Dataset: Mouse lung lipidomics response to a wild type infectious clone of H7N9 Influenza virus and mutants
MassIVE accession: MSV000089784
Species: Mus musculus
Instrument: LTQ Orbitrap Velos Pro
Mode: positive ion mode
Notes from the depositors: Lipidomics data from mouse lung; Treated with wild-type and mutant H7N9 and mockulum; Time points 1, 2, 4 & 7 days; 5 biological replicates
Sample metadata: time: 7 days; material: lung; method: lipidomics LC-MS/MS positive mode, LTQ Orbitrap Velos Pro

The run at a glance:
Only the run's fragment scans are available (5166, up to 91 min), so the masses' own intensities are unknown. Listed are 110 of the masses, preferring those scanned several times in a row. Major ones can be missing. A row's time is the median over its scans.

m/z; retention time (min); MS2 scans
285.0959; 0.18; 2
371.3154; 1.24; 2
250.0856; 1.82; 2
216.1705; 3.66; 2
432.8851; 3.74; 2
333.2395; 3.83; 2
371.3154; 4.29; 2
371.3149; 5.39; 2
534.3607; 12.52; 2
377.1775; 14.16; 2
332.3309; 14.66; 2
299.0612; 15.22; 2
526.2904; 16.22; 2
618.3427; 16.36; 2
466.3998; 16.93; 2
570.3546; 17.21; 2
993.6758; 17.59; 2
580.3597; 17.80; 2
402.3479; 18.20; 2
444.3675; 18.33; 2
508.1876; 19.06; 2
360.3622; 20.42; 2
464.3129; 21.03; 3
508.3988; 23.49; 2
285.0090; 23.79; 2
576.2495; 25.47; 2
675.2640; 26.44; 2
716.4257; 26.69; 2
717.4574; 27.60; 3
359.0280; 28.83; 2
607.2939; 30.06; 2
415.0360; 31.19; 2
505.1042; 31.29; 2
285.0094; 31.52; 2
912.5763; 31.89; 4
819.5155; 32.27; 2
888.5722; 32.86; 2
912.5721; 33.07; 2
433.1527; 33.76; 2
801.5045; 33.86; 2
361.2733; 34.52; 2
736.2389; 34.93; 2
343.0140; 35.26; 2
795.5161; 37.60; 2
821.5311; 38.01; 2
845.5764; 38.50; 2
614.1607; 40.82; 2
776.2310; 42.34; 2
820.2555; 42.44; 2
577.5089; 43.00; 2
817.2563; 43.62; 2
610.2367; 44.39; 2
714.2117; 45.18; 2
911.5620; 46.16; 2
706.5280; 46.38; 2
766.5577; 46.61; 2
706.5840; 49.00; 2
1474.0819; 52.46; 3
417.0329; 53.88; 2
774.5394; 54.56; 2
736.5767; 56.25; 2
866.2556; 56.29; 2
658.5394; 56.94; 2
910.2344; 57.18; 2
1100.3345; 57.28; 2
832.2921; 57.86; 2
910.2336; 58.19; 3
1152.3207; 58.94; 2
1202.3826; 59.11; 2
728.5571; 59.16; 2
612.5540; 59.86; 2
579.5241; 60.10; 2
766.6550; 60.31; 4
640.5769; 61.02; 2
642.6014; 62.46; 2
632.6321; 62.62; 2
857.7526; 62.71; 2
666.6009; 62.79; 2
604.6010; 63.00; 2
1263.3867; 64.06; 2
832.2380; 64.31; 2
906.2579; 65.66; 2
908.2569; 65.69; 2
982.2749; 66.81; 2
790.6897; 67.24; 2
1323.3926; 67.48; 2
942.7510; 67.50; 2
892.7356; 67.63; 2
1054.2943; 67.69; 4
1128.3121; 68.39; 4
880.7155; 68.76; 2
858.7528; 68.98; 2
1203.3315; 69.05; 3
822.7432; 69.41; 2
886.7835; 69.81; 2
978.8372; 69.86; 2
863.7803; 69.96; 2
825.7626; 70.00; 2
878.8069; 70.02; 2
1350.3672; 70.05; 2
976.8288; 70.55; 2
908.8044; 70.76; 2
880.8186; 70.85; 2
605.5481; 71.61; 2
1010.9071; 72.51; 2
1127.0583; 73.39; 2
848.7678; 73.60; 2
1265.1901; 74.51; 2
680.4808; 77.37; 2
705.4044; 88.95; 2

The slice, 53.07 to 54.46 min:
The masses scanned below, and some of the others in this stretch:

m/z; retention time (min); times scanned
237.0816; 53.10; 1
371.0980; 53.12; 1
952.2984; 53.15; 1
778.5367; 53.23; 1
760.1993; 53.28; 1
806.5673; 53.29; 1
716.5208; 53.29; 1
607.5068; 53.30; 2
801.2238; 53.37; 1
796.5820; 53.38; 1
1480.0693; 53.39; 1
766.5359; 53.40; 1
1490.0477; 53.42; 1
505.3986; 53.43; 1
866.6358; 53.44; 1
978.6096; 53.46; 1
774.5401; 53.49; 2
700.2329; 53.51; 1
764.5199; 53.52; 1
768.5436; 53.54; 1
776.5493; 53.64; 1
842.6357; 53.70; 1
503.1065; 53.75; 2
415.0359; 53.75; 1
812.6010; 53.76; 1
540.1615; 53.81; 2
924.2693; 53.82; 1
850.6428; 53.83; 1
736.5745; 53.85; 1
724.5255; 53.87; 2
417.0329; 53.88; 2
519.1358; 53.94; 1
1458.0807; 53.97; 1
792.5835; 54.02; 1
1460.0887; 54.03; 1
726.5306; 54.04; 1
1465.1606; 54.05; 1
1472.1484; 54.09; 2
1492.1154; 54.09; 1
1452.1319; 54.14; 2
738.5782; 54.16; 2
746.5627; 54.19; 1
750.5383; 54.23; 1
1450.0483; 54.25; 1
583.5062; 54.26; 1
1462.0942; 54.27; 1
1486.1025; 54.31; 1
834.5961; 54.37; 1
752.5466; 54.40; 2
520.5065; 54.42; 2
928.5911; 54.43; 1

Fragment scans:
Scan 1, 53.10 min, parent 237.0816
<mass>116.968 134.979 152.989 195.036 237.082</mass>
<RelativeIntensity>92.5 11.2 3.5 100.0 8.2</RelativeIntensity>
Likely inorganic or metal-containing ion.

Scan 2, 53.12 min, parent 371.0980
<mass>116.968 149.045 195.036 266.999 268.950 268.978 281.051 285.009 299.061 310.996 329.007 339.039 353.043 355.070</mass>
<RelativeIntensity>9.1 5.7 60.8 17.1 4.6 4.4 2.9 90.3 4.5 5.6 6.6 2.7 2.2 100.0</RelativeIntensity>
Likely siloxane background ion.

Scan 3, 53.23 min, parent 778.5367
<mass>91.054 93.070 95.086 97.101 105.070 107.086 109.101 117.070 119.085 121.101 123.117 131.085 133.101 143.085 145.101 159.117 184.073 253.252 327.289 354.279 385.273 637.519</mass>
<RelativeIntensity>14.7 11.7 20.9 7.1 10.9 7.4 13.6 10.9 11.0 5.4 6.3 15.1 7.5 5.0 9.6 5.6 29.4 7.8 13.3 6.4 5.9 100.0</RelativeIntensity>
Composition C44H77NO8P+; not identified further. Likely class: Glycerophospholipids.
Annotated peaks: 91.054: C7H7+ | 93.070: C7H9+ | 95.086: C7H11+ | 97.101: C7H13+ | 105.070: C8H9+ | 107.086: C8H11+ | 109.101: C8H13+ | 117.070: C9H9+ | 119.085: C9H11+ | 121.101: C9H13+ | 123.117: C9H15+ | 131.085: C10H11+ | 133.101: C10H13+ | 143.085: C11H11+ | 145.101: C11H13+ | 159.117: C12H15+ | 184.073: C5H15NO4P+ | 253.252: C17H33O+ | 327.289: C20H39O3+ | 354.279: C24H36NO+ | 385.273: C25H37O3+ | 637.519: C42H69O4+ (loss of C2H8NO4P)

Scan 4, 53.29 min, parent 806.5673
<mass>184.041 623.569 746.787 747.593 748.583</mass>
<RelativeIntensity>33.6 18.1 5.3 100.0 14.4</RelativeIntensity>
Best ion formula, uncertain: C46H81NO8P+. This scan alone may not settle the call. Some main peaks are unassigned, so the spectrum may be mixed.

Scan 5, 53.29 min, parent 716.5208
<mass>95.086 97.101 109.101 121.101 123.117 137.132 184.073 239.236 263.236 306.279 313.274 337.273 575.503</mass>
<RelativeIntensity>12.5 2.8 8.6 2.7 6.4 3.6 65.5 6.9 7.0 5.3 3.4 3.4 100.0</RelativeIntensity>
Composition C39H75NO8P+; not identified further.
Annotated peaks: 95.086: C7H11+ | 109.101: C8H13+ | 123.117: C9H15+ | 184.073: C5H15NO4P+ | 239.236: C16H31O+ | 263.236: C18H31O+ | 306.279: C20H36NO+ | 575.503: C37H67O4+ (loss of C2H8NO4P)

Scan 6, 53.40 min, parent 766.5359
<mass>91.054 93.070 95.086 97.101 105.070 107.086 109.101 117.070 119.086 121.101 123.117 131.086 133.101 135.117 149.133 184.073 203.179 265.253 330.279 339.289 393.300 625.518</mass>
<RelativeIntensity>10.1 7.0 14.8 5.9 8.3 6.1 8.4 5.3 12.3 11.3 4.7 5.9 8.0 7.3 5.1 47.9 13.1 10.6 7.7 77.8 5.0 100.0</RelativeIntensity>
Composition C43H77NO8P+; not identified further.
Annotated peaks: 91.054: C7H7+ | 93.070: C7H9+ | 95.086: C7H11+ | 97.101: C7H13+ | 105.070: C8H9+ | 107.086: C8H11+ | 109.101: C8H13+ | 117.070: C9H9+ | 119.086: C9H11+ | 121.101: C9H13+ | 123.117: C9H15+ | 131.086: C10H11+ | 133.101: C10H13+ | 135.117: C10H15+ | 149.133: C11H17+ | 184.073: C5H15NO4P+ | 203.179: C15H23+ | 265.253: C18H33O+ | 330.279: C22H36NO+ | 339.289: C21H39O3+ | 393.300: C24H41O4+ | 625.518: C41H69O4+ (loss of C2H8NO4P)

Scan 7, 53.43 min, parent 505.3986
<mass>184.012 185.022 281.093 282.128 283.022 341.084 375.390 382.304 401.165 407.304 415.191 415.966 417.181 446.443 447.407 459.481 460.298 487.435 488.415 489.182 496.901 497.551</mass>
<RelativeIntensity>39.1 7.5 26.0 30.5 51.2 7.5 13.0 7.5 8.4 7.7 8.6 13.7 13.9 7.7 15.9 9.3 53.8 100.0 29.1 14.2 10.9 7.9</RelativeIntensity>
Best ion formula, uncertain: C30H53N2O4+. This scan alone may not settle the call. Some main peaks are unassigned, so the spectrum may be mixed.

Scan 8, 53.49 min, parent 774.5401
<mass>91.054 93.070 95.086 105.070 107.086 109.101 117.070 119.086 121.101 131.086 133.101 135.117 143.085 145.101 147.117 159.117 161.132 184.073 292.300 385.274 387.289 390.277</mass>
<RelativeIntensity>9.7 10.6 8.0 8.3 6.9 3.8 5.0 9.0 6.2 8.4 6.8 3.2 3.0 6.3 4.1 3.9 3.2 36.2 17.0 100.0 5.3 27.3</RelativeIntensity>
Composition C45H77NO7P+; not identified further.
Annotated peaks: 91.054: C7H7+ | 93.070: C7H9+ | 95.086: C7H11+ | 105.070: C8H9+ | 107.086: C8H11+ | 117.070: C9H9+ | 119.086: C9H11+ | 121.101: C9H13+ | 131.086: C10H11+ | 133.101: C10H13+ | 145.101: C11H13+ | 147.117: C11H15+ | 184.073: C5H15NO4P+ | 292.300: C20H38N+ | 385.274: C25H37O3+ | 387.289: C25H39O3+ | 390.277: C20H41NO4P+

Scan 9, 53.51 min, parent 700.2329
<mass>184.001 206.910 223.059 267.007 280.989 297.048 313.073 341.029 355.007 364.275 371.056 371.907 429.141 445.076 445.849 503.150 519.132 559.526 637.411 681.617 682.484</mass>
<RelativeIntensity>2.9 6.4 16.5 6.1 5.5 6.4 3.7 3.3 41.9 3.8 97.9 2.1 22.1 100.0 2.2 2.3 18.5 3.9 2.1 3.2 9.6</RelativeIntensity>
Ranked ion formulas (unconfirmed): C33H38N3O14+, score 0.13.

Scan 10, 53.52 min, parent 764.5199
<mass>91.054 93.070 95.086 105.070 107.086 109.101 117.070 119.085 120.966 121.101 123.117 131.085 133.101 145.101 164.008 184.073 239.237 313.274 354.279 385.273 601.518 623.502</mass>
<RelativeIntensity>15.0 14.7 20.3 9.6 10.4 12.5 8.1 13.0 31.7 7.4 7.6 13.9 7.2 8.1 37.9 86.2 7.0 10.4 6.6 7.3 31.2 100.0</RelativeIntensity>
Composition C43H75NO8P+; not identified further. Likely class: Glycerophospholipids.
Annotated peaks: 91.054: C7H7+ | 93.070: C7H9+ | 95.086: C7H11+ | 105.070: C8H9+ | 107.086: C8H11+ | 109.101: C8H13+ | 117.070: C9H9+ | 119.085: C9H11+ | 121.101: C9H13+ | 123.117: C9H15+ | 131.085: C10H11+ | 133.101: C10H13+ | 145.101: C11H13+ | 184.073: C5H15NO4P+ | 239.237: C16H31O+ | 313.274: C19H37O3+ | 354.279: C24H36NO+ | 601.518: C39H69O4+ (loss of C4H6NO4P) | 623.502: C41H67O4+ (loss of C2H8NO4P)

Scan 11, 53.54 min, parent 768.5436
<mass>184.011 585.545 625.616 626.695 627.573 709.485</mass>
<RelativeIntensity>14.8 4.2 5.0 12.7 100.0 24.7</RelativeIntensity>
Best ion formula, uncertain: C43H77NO8P+. The selected precursor is its M+2 isotope peak.

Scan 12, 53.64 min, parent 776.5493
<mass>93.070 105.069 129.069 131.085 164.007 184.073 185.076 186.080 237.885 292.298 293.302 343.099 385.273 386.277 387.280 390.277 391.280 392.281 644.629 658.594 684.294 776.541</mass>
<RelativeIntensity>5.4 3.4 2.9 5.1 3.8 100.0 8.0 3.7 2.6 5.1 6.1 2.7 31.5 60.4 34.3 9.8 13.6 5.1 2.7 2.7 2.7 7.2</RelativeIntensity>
By mass alone: 131.085 C10H11+, 93.070 C7H9+.

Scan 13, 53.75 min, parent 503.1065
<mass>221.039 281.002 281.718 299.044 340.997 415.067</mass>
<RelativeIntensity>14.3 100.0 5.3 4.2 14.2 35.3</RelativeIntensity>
Likely siloxane background ion. This scan alone may not settle the call.

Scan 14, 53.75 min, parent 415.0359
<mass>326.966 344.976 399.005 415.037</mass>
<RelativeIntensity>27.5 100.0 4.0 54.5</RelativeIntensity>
Likely inorganic or metal-containing ion.

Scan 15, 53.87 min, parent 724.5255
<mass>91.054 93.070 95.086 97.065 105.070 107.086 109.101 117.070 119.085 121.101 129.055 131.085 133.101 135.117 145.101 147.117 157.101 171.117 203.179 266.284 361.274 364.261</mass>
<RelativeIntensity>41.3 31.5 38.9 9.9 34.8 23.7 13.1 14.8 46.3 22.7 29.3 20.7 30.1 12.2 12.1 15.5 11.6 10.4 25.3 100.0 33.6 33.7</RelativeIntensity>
Composition C41H75NO7P+; not identified further. Likely class: Glycerophospholipids.
Annotated peaks: 91.054: C7H7+ | 93.070: C7H9+ | 95.086: C7H11+ | 97.065: C6H9O+ | 105.070: C8H9+ | 107.086: C8H11+ | 109.101: C8H13+ | 117.070: C9H9+ | 119.085: C9H11+ | 121.101: C9H13+ | 129.055: C6H9O3+ | 131.085: C10H11+ | 133.101: C10H13+ | 135.117: C10H15+ | 145.101: C11H13+ | 147.117: C11H15+ | 157.101: C12H13+ | 171.117: C13H15+ | 203.179: C15H23+ | 266.284: C18H36N+ | 361.274: C23H37O3+ | 364.261: C18H39NO4P+

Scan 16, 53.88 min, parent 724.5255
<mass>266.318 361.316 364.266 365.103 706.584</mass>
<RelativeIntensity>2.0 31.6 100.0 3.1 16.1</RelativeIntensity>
Best ion formula, uncertain: C41H75NO7P+. This scan alone may not settle the call.

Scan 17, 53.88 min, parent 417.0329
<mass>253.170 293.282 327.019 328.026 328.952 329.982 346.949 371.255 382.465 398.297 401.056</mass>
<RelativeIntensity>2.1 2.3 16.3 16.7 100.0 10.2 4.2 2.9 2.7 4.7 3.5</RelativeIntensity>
Best ion formula, uncertain: C23H14O4PS+. This scan alone may not settle the call. Some main peaks are unassigned, so the spectrum may be mixed.

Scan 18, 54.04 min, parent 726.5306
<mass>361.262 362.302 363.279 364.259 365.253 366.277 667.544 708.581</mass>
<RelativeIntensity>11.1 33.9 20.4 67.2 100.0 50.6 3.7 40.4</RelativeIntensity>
Best ion formula, uncertain: C41H75NO7P+. The selected precursor is its M+2 isotope peak.

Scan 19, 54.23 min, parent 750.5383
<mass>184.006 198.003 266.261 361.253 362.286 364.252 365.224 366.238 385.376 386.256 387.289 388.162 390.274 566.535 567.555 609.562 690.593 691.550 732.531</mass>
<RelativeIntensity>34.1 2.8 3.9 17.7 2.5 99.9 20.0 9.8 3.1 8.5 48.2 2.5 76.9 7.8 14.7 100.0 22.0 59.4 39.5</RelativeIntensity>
Best ion formula, uncertain: C43H77NO7P+. This scan alone may not settle the call.
Annotated peaks: 361.253: C26H33O+ | 365.224: C21H34O3P+ | 387.289: C25H39O3+ | 609.562: C42H73O2+ (loss of CH4NO5P) | 732.531: C43H75NO6P+ (loss of H2O)

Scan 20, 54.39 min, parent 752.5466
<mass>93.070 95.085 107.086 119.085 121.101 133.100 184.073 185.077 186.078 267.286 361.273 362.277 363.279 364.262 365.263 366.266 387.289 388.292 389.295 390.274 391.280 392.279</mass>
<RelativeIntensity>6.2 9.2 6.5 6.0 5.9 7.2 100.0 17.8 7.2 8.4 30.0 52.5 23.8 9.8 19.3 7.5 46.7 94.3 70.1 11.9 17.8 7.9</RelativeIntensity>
By mass alone: 133.100 C10H13+, 121.101 C9H13+, 119.085 C9H11+, 107.086 C8H11+, 95.085 C7H11+, 93.070 C7H9+.

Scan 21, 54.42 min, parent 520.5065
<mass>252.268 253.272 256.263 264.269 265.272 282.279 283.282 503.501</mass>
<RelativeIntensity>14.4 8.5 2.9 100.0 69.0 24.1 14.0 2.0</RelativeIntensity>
Level 3: Cer 18:1;O2/16:0 | C34H67NO3 | [M+H-H2O]+.
Annotated peaks: 252.268: C17H34N+ | 264.269: C18H34N+ | 282.279: C18H36NO+

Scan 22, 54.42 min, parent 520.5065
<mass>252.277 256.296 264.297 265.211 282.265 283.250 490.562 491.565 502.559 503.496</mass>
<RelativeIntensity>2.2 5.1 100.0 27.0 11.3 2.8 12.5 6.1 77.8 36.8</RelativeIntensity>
Composition C34H66NO2+; not identified further. This scan alone may not settle the call. Some main peaks are unassigned, so the spectrum may be mixed.

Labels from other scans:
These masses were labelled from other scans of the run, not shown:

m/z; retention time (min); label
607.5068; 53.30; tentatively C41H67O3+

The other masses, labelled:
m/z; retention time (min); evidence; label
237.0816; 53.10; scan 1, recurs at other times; probably an inorganic or metal-containing ion (perhaps background, or a peak's tail)
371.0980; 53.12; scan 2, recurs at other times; probably a siloxane background ion (perhaps background, or a peak's tail)
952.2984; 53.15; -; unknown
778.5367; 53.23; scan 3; C44H77NO8P+
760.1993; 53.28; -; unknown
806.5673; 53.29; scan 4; tentatively C46H81NO8P+ (the spectrum may be mixed)
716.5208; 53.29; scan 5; C39H75NO8P+
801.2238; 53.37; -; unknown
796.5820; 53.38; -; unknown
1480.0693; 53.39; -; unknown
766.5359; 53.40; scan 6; C43H77NO8P+
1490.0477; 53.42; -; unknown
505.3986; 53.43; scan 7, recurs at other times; tentatively C30H53N2O4+ (the spectrum may be mixed) (perhaps background, or a peak's tail)
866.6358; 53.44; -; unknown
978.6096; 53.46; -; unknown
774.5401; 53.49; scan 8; C45H77NO7P+
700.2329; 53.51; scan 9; unknown
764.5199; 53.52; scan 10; C43H75NO8P+
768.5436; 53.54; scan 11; perhaps an isotope peak of C43H77NO8P+
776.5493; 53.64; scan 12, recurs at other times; unknown (perhaps background, or a peak's tail)
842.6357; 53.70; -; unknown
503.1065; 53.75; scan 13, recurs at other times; probably a siloxane background ion (perhaps background, or a peak's tail)
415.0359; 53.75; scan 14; probably an inorganic or metal-containing ion
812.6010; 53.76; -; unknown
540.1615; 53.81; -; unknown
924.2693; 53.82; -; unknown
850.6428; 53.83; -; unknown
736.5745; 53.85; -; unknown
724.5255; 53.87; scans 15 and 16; C41H75NO7P+
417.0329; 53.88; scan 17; tentatively C23H14O4PS+ (the spectrum may be mixed)
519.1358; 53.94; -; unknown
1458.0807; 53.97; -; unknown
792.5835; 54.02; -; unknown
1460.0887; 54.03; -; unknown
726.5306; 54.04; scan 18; perhaps an isotope peak of C41H75NO7P+
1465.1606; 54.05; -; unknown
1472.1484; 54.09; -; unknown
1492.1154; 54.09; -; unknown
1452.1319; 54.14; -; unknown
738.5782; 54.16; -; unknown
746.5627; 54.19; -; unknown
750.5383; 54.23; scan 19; tentatively C43H77NO7P+
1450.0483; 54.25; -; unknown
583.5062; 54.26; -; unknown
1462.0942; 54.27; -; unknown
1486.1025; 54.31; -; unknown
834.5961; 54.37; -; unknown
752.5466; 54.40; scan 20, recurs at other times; unknown (perhaps background, or a peak's tail)
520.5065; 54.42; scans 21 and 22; Cer 18:1;O2/16:0, C34H67NO3 [M+H-H2O]+
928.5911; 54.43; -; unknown